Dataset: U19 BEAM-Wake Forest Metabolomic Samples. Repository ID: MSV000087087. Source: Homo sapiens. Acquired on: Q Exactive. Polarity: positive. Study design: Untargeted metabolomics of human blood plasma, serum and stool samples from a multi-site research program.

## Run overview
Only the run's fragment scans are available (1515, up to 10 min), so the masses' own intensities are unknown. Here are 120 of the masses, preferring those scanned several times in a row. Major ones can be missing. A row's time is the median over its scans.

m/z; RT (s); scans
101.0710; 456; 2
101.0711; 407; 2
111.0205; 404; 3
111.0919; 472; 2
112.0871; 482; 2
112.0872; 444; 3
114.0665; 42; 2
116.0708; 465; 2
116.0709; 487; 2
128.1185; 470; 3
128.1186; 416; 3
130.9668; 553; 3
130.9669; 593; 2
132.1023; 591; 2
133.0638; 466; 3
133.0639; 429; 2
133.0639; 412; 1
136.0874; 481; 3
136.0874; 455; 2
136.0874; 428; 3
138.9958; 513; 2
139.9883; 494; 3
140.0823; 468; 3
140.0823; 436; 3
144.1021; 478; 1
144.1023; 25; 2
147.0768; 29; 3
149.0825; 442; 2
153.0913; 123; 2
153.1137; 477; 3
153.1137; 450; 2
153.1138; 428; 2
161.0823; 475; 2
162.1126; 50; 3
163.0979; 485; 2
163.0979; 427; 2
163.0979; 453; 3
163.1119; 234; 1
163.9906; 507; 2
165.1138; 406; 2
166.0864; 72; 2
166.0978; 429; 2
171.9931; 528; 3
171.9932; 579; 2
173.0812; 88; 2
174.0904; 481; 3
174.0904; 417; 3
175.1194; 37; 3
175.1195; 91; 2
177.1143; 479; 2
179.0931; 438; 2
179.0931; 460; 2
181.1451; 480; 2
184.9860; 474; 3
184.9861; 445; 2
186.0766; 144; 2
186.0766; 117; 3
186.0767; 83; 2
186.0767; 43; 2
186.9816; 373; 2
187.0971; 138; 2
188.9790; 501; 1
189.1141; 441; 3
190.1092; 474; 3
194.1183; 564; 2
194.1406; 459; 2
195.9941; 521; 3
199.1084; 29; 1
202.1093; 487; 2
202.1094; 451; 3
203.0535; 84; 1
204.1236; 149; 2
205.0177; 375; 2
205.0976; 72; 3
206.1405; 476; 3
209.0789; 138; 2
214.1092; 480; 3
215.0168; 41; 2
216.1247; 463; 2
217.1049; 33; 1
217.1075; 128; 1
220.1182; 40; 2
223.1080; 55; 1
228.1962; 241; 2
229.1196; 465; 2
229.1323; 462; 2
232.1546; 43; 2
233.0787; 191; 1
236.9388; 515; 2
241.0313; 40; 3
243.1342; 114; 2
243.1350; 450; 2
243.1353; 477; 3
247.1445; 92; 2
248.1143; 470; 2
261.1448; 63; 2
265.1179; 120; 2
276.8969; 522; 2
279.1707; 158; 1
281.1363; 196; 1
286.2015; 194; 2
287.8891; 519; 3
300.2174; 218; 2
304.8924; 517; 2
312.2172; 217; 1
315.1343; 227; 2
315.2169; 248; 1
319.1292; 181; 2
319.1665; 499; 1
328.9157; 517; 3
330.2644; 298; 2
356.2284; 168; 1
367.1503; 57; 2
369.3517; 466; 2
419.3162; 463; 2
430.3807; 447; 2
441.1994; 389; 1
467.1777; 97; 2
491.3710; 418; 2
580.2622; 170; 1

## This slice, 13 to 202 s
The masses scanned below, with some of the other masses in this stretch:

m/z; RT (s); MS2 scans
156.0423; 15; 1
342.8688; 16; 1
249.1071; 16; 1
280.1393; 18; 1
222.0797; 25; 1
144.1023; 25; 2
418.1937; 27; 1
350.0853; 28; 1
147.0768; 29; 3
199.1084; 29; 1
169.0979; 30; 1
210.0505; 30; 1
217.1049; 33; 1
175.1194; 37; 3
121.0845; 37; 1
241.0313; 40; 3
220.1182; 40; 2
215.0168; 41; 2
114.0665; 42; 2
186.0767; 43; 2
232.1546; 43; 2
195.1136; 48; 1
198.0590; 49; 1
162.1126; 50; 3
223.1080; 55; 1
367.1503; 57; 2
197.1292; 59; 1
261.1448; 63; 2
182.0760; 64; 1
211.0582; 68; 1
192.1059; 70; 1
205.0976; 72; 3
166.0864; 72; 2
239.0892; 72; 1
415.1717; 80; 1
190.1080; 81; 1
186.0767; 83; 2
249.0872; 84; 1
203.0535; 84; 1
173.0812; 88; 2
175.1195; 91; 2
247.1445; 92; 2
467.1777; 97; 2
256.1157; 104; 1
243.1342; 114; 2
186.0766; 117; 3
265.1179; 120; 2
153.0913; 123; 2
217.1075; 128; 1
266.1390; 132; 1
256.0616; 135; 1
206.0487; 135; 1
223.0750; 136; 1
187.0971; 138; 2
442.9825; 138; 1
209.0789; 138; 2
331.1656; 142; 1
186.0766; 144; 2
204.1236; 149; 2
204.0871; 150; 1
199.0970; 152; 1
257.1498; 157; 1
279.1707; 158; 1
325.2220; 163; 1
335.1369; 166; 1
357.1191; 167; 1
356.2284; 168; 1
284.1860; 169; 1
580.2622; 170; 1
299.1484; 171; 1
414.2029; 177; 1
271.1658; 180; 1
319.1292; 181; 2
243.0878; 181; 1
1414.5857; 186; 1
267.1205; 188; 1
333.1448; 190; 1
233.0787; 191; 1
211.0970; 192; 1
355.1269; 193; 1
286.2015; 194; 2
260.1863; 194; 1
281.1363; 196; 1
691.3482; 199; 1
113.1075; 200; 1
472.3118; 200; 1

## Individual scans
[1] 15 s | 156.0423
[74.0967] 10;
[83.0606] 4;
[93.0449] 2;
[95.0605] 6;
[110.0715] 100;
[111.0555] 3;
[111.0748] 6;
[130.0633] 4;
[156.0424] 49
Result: Ion formula probably C5H11KNO2+. Another ion of the same compound would help confirm this. Much of the strong signal is not assigned to this ion.

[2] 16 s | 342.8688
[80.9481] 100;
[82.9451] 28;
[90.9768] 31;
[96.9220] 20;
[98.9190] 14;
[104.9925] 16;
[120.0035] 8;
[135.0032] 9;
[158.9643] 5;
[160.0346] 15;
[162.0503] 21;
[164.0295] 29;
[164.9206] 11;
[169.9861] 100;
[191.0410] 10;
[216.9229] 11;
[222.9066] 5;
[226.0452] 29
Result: Likely inorganic or metal-containing ion. A better scan would help confirm this.

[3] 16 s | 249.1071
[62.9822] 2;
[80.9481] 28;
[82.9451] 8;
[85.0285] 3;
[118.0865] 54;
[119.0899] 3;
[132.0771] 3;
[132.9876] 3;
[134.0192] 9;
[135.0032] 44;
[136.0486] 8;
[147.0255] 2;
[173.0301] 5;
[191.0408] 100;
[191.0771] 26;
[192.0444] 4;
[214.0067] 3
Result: Ion formula probably C8H14N6NaO2+.

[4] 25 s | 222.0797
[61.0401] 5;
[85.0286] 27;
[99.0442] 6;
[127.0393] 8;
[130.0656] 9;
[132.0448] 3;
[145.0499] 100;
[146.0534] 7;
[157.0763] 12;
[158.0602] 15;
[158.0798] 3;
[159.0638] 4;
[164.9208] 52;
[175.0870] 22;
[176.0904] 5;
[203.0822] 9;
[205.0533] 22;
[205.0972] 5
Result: Ion formula probably C8H16NO4S+. The call may need more than this one scan.
Peak formulas, by exact mass: 85.0286: C4H5O2+ (C4H11NO2S lost); 99.0442: C5H7O2+ (C3H9NO2S lost); 127.0393: C6H7O3+; 145.0499: C6H9O4+ (C2H7NS lost); 205.0533: C8H13O4S+ (NH3 lost)

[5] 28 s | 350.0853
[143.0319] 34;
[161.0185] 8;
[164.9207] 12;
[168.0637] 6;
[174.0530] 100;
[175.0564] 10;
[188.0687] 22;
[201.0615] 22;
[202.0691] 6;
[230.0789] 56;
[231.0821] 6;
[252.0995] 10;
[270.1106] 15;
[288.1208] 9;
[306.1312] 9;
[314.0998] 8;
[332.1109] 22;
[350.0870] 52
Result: Tentatively Acetaminophen glucuronide, CC(=O)Nc1ccc(OC2OC(C(=O)O)C(O)C(O)C2O)cc1 or a related isomer (C14H17NO8, [M+Na]+). A better scan would help confirm this.
Peak formulas, by exact mass: 143.0319: C4H8NaO4+; 168.0637: C6H11NNaO3+ (C8H6O5 lost); 174.0530: C8H9NNaO2+ (C6H8O6 lost); 188.0687: C9H11NNaO2+ (C5H6O6 lost); 201.0615: C5H13O8+ (C9H4NNa lost); 202.0691: C6H13NNaO5+ (C8H4O3 lost); 230.0789: C11H13NNaO3+ (C3H4O5 lost); 350.0870: C14H17NNaO8+ precursor

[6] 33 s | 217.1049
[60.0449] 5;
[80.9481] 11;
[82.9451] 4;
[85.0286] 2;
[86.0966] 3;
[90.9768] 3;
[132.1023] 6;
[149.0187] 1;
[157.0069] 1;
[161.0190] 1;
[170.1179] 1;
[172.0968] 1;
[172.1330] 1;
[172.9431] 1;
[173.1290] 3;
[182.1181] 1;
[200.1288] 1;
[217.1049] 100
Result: By mass alone: 172.0968 C8H14NO3+, 86.0966 C5H12N+, 60.0449 C2H6NO+.

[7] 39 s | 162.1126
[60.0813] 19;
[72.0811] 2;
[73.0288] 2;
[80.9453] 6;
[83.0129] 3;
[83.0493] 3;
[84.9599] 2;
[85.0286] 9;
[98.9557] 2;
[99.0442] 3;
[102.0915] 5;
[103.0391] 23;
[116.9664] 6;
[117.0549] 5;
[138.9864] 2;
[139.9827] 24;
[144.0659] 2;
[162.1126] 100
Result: Ion formula C7H16NO3+; adduct and structure open.
Peak formulas, by exact mass: 60.0813: C3H10N+ (C4H6O3 lost); 72.0811: C4H10N+ (C3H6O3 lost); 73.0288: C3H5O2+ (C4H11NO lost); 83.0129: C4H3O2+; 83.0493: C5H7O+; 85.0286: C4H5O2+; 99.0442: C5H7O2+; 102.0915: C5H12NO+ (C2H4O2 lost); 103.0391: C4H7O3+ (C3H9N lost); 117.0549: C5H9O3+ (C2H7N lost); 162.1126: C7H16NO3+ precursor

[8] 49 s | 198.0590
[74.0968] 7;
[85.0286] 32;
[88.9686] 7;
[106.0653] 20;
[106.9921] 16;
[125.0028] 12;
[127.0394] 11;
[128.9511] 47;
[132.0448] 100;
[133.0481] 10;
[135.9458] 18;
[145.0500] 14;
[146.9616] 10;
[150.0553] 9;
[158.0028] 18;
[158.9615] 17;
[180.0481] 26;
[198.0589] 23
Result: Neutral losses: H2O to 180.0481. By mass alone: 106.0653 C7H8N+, 85.0286 C4H5O2+.

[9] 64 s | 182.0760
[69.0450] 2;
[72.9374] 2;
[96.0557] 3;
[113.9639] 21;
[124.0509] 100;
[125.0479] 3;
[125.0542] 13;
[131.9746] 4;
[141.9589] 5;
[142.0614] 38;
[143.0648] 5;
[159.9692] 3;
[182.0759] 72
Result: Ion C7H9N4O2+, likely [M+H]+ of C7H8N4O2; structure open. What was isolated is the M+1 isotope of that ion.

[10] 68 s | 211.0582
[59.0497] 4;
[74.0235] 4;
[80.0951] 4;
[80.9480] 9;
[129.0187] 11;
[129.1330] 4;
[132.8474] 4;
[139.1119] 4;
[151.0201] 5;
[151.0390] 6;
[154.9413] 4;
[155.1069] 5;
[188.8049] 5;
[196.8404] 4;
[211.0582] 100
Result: Ion formula C8H12NaO5+; adduct and structure open. Another ion of the same compound would help confirm this.

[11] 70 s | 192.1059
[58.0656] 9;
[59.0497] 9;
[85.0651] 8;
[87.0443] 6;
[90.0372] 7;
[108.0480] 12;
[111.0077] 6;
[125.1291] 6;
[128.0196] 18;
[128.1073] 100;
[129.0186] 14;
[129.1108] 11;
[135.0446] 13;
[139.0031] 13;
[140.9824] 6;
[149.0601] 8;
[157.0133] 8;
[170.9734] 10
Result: Ion formula probably C8H18NO2S+. The call may need more than this one scan.
Peak formulas, by exact mass: 58.0656: C3H8N+ (C5H10O2S lost); 59.0497: C3H7O+ (C5H11NOS lost); 85.0651: C5H9O+ (C3H9NOS lost); 87.0443: C4H7O2+ (C4H11NS lost); 90.0372: C3H8NS+ (C5H10O2 lost); 108.0480: C3H10NOS+ (C5H8O lost); 128.1073: C7H14NO+ (CH4OS lost)

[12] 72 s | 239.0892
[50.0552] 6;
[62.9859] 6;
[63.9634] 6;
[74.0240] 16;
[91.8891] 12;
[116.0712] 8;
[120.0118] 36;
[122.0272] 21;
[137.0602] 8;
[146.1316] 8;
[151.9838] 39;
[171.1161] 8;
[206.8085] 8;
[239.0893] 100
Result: Ion formula probably C10H16NaO5+. Another ion of the same compound would help confirm this. Much of the strong signal is not assigned to this ion.

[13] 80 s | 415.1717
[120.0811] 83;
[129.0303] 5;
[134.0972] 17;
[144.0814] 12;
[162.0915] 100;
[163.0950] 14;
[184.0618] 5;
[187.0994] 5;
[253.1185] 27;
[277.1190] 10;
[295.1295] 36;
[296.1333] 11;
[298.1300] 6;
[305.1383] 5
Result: Ion C18H27N2O9+, likely [M+H]+ of C18H26N2O9; structure open.
Peak formulas, by exact mass: 120.0811: C8H10N+; 129.0303: C4H5N2O3+; 134.0972: C9H12N+; 144.0814: C10H10N+; 162.0915: C10H12NO+; 184.0618: C8H10NO4+; 253.1185: C12H17N2O4+ (C6H10O5 lost); 277.1190: C14H17N2O4+ (C4H10O5 lost); 295.1295: C14H19N2O5+ (C4H8O4 lost); 298.1300: C14H20NO6+ (C4H7NO3 lost); 305.1383: C17H21O5+ (CH6N2O4 lost)

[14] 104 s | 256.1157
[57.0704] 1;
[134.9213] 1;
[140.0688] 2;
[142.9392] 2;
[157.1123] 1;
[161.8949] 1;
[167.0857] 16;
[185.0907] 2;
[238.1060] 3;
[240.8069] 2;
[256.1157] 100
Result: Ion formula probably C16H18NS+. A better scan would help confirm this.
Peak formulas, by exact mass: 57.0704: C4H9+ (C12H9NS lost); 167.0857: C13H11+ (C3H7NS lost); 256.1157: C16H18NS+ precursor

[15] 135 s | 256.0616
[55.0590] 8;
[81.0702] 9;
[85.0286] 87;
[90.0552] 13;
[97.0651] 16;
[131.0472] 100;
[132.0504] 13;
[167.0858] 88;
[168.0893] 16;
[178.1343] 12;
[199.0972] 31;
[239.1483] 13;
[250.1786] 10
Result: By mass alone: 90.0552 C3H8NO2+, 85.0286 C4H5O2+.

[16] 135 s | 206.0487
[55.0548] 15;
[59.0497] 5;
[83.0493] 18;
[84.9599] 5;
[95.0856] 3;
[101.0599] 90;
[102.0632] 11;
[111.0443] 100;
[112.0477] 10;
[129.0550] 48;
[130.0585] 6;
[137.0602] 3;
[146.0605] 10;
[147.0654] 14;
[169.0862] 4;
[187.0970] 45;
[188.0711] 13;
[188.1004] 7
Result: Formula candidates: C7H12NO4S+, score 0.63. If C7H12NO4S+: assigned ions: 147.0654 C6H11O4+, 129.0550 C6H9O3+, 111.0443 C6H7O2+, 101.0599 C5H9O2+, 83.0493 C5H7O+, 59.0497 C3H7O+, 55.0548 C4H7+.

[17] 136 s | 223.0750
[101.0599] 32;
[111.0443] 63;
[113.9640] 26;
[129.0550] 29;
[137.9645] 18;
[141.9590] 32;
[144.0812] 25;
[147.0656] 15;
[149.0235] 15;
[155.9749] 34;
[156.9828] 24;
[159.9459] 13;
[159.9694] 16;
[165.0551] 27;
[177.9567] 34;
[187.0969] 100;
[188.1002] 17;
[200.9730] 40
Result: By mass alone: 147.0656 C6H11O4+, 144.0812 C10H10N+, 129.0550 C6H9O3+, 101.0599 C5H9O2+.

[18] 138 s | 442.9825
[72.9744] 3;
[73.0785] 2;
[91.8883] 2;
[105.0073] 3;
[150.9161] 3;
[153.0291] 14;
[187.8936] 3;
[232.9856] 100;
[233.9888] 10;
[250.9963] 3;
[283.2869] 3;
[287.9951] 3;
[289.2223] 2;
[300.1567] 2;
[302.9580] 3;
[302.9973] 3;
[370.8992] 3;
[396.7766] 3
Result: Likely inorganic or metal-containing ion.

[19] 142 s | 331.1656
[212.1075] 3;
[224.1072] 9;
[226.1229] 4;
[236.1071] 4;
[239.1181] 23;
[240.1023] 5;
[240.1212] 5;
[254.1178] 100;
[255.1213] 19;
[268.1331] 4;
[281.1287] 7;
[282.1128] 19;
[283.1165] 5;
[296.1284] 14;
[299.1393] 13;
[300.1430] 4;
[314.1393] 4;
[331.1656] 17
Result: Ion C18H23N2O4+, likely [M+H]+ of C18H22N2O4; structure open.
Peak formulas, by exact mass: 224.1072: C15H14NO+ (C3H9NO3 lost); 236.1071: C16H14NO+; 239.1181: C15H15N2O+ (C3H8O3 lost); 240.1023: C15H14NO2+ (C3H9NO2 lost); 254.1178: C16H16NO2+ (C2H7NO2 lost); 281.1287: C17H17N2O2+; 282.1128: C17H16NO3+; 296.1284: C18H18NO3+ (H2O + NH3 lost); 299.1393: C17H19N2O3+ (CH4O lost); 314.1393: C18H20NO4+ (NH3 lost); 331.1656: C18H23N2O4+ precursor

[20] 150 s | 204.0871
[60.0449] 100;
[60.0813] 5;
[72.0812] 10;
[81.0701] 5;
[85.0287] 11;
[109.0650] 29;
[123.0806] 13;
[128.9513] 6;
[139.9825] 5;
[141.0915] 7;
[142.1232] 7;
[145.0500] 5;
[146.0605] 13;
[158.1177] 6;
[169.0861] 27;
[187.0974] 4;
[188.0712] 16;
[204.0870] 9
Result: Ion formula probably C8H14NO5+. The call may need more than this one scan.
Peak formulas, by exact mass: 60.0449: C2H6NO+ (C6H8O4 lost); 60.0813: C3H10N+ (C5H4O5 lost); 72.0812: C4H10N+ (C4H4O5 lost); 81.0701: C6H9+ (C2H5NO5 lost); 85.0287: C4H5O2+ (C4H9NO3 lost); 109.0650: C7H9O+ (CH5NO4 lost); 145.0500: C6H9O4+ (C2H5NO lost); 204.0870: C8H14NO5+ precursor

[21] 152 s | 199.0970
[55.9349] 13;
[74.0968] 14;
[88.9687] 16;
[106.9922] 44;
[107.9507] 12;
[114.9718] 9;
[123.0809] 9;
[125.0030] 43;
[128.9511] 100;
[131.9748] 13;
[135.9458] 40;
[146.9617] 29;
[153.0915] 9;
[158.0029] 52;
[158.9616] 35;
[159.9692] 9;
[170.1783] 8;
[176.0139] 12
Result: Ion formula C10H15O4+; adduct and structure open. A better scan would help confirm this. Much of the strong signal is not assigned to this ion.

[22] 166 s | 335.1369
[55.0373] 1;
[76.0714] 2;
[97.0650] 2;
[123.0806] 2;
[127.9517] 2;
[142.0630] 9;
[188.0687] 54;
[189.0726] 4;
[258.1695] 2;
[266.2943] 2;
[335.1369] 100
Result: [M+Na]+ of C18H20N2O3: Phe-Phe, NC(Cc1ccccc1)C(=O)NC(Cc1ccccc1)C(=O)O, or an isomer much like it. Class: Carboxylic acids and derivatives.
Peak formulas, by exact mass: 97.0650: C6H9O+; 142.0630: C8H9NNa+ (C10H11NO3 lost); 188.0687: C9H11NNaO2+ (C9H9NO lost); 335.1369: C18H20N2NaO3+ precursor

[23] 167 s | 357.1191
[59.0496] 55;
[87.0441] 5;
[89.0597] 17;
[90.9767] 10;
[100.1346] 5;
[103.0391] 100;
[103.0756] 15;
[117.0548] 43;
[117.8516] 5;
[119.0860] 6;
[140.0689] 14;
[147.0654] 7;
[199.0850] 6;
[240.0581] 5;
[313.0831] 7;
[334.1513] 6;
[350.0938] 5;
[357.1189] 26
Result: Elutes with scan 22, and together they fit one molecule, C18H20N2O3, as [M+Na]+ there and [M+2Na-H]+ here. Without that clue: By mass alone: 147.0654 C6H11O4+, 119.0860 C9H11+, 117.0548 C5H9O3+, 103.0756 C5H11O2+, 103.0391 C4H7O3+, 89.0597 C4H9O2+, 59.0496 C3H7O+. Formula candidates: C16H21O9+, score 0.21.

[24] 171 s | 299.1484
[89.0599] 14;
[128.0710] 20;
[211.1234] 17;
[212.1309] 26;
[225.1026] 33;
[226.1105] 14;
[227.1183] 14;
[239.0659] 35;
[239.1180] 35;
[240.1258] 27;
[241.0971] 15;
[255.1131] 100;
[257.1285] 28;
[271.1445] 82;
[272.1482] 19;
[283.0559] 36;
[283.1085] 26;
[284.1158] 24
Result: Ion formula probably C15H23O6+. A better scan would help confirm this.

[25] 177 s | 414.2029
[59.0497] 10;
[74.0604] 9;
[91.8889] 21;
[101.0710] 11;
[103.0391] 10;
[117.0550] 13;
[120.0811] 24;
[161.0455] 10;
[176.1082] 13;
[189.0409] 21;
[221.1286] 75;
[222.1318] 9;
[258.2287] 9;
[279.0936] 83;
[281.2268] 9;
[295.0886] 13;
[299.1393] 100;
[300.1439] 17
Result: Ion formula probably C22H28N3O5+.
Peak formulas, by exact mass: 59.0497: C3H7O+; 74.0604: C3H8NO+; 101.0710: C4H9N2O+; 103.0391: C4H7O3+; 117.0550: C5H9O3+; 120.0811: C8H10N+; 161.0455: C6H9O5+; 176.1082: C11H14NO+; 221.1286: C12H17N2O2+ (C10H11NO3 lost); 299.1393: C17H19N2O3+ (C5H9NO2 lost)

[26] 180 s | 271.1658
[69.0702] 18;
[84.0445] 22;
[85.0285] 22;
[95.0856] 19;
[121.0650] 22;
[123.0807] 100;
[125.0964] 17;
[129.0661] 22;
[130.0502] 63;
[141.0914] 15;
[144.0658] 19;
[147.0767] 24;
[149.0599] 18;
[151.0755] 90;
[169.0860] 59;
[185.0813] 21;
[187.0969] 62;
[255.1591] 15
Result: A weak lead: FA 8:1 amide of glutamine, C13H22N2O4, [M+H]+.
Peak formulas, by exact mass: 69.0702: C5H9+; 84.0445: C4H6NO+ (C9H17NO3 lost); 85.0285: C4H5O2+ (C9H18N2O2 lost); 95.0856: C7H11+ (C6H12N2O4 lost); 121.0650: C8H9O+ (C5H14N2O3 lost); 123.0807: C8H11O+ (C5H12N2O3 lost); 125.0964: C8H13O+ (C5H10N2O3 lost); 129.0661: C5H9N2O2+ (C8H14O2 lost); 130.0502: C5H8NO3+ (C8H15NO lost); 141.0914: C8H13O2+ (C5H10N2O2 lost); 144.0658: C6H10NO3+ (C7H13NO lost); 147.0767: C5H11N2O3+ (C8H12O lost); 149.0599: C9H9O2+; 151.0755: C9H11O2+ (C4H12N2O2 lost); 169.0860: C9H13O3+ (C4H10N2O lost); 185.0813: C9H13O4+ (C4H10N2 lost); 187.0969: C9H15O4+ (C4H8N2 lost)

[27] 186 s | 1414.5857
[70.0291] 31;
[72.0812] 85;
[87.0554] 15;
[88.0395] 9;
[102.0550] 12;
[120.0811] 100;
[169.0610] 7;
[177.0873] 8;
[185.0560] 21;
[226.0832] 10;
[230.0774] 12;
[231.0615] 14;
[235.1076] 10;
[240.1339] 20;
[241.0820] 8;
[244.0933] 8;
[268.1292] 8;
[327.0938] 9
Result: By mass alone: 169.0610 C7H9N2O3+, 120.0811 C8H10N+, 102.0550 C4H8NO2+, 88.0395 C3H6NO2+, 87.0554 C3H7N2O+, 72.0812 C4H10N+, 70.0291 C3H4NO+.

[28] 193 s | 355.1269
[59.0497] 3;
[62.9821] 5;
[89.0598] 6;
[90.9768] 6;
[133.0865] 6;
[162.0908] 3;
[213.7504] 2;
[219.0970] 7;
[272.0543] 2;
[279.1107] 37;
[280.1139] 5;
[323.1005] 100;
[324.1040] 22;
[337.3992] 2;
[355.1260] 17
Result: Ion C17H20N2NaO5+, likely [M+Na]+ of C17H20N2O5; structure open.
Peak formulas, by exact mass: 279.1107: C15H16N2NaO2+ (C2H4O3 lost); 323.1005: C16H16N2NaO4+ (CH4O lost); 355.1260: C17H20N2NaO5+ precursor

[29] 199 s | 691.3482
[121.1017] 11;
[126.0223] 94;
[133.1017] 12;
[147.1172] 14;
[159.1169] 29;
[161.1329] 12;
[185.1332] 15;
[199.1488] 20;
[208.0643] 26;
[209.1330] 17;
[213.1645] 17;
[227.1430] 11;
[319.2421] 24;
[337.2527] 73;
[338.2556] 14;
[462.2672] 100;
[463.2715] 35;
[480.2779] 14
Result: By mass alone: 161.1329 C12H17+, 159.1169 C12H15+, 147.1172 C11H15+, 133.1017 C10H13+, 121.1017 C9H13+.

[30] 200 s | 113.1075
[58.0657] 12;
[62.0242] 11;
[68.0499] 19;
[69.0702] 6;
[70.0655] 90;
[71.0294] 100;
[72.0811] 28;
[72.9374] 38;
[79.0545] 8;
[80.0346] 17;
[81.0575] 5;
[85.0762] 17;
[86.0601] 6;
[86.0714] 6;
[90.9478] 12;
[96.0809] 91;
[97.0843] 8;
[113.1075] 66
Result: Ion C6H13N2+, likely [M+H]+ of C6H12N2; structure open.
Peak formulas, by exact mass: 58.0657: C3H8N+ (C3H5N lost); 68.0499: C4H6N+ (C2H7N lost); 69.0702: C5H9+ (CH4N2 lost); 70.0655: C4H8N+ (C2H5N lost); 72.0811: C4H10N+ (C2H3N lost); 85.0762: C4H9N2+ (C2H4 lost); 96.0809: C6H10N+ (NH3 lost); 113.1075: C6H13N2+ precursor

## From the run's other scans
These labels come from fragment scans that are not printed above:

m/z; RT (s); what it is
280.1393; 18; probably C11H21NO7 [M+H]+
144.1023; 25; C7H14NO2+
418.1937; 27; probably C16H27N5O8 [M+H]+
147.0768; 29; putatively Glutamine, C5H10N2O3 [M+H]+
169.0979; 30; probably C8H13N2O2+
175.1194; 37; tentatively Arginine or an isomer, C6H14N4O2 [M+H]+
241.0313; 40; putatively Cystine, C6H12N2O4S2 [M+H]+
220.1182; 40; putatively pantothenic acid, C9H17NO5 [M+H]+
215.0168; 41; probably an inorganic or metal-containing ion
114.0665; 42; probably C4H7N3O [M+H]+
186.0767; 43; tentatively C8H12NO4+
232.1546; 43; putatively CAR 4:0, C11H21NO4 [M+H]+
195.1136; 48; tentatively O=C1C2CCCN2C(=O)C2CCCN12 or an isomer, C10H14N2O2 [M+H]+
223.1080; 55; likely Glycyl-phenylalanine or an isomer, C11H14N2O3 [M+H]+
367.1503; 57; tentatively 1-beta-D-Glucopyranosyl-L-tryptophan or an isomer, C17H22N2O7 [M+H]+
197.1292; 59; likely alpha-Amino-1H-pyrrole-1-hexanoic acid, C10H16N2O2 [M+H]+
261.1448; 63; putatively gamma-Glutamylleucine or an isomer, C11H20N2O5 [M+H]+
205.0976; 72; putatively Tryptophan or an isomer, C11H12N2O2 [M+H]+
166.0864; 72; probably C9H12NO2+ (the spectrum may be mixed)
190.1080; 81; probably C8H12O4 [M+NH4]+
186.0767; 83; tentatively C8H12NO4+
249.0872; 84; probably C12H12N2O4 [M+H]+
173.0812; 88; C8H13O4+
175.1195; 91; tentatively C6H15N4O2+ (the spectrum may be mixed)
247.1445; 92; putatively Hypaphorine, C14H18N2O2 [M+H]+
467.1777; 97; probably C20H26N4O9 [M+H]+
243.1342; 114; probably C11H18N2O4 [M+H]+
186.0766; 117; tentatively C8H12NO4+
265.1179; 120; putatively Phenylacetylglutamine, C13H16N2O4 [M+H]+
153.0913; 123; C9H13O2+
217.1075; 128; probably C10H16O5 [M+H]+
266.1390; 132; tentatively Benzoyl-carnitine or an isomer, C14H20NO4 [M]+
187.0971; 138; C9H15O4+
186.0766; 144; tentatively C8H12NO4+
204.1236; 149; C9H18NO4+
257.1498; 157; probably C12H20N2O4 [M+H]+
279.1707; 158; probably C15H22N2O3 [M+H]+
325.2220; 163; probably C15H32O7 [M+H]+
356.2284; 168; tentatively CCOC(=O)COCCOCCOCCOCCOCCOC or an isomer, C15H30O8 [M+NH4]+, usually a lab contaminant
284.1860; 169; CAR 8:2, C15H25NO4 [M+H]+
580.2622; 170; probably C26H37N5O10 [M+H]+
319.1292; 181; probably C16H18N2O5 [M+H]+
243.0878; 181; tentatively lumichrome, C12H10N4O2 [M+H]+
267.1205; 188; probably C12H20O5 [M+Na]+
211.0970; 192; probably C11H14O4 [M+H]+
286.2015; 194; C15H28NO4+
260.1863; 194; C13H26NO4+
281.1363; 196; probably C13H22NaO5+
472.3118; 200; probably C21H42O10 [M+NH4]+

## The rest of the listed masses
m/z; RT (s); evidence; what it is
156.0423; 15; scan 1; tentatively C5H11KNO2+ (the spectrum may be mixed)
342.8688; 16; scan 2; probably an inorganic or metal-containing ion
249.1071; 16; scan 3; tentatively C8H14N6NaO2+
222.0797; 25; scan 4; tentatively C8H16NO4S+
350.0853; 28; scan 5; tentatively Acetaminophen glucuronide or an isomer, C14H17NO8 [M+Na]+
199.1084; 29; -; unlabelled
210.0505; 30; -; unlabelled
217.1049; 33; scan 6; unlabelled
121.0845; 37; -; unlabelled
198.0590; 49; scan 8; unlabelled
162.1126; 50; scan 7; C7H16NO3+
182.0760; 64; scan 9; perhaps an isotope peak of C7H9N4O2+
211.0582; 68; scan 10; probably C8H12NaO5+
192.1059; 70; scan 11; tentatively C8H18NO2S+
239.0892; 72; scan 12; tentatively C10H16NaO5+ (the spectrum may be mixed)
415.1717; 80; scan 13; probably C18H26N2O9 [M+H]+
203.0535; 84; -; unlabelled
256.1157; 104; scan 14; tentatively C16H18NS+
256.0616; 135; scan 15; unlabelled
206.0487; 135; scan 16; unlabelled
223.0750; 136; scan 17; unlabelled
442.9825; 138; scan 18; probably an inorganic or metal-containing ion
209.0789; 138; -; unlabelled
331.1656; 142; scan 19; probably C18H22N2O4 [M+H]+
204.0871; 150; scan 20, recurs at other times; tentatively C8H14NO5+ (perhaps background, or a peak's tail)
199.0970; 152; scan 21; probably C10H15O4+ (the spectrum may be mixed)
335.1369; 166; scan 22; Phe-Phe or an isomer, C18H20N2O3 [M+Na]+
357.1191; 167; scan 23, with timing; probably [M+2Na-H]+ of the molecule that gives 335.1369 (Phe-Phe or an isomer)
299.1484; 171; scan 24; tentatively C15H23O6+
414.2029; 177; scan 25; tentatively C22H28N3O5+
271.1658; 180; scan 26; tentatively FA 8:1 amide of glutamine, C13H22N2O4 [M+H]+
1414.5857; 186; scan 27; unlabelled
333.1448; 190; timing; probably [M+H]+ of the molecule that gives 355.1269 (C17H20N2O5)
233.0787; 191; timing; probably [M+Na]+ of the molecule that gives 211.0970 (C11H14O4)
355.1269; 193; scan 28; probably C17H20N2O5 [M+Na]+
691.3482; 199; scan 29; unlabelled
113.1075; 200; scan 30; probably C6H12N2 [M+H]+

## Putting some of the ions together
- At 166 s, 2 masses probably come from one molecule, Phe-Phe or an isomer (C18H20N2O3): 335.1369 [M+Na]+ and 357.1191 [M+2Na-H]+.
- At 192 s, 2 masses probably come from one molecule, C11H14O4: 211.0970 [M+H]+ and 233.0787 [M+Na]+.
- At 193 s, 2 masses probably come from one molecule, C17H20N2O5: 355.1269 [M+Na]+ and 333.1448 [M+H]+.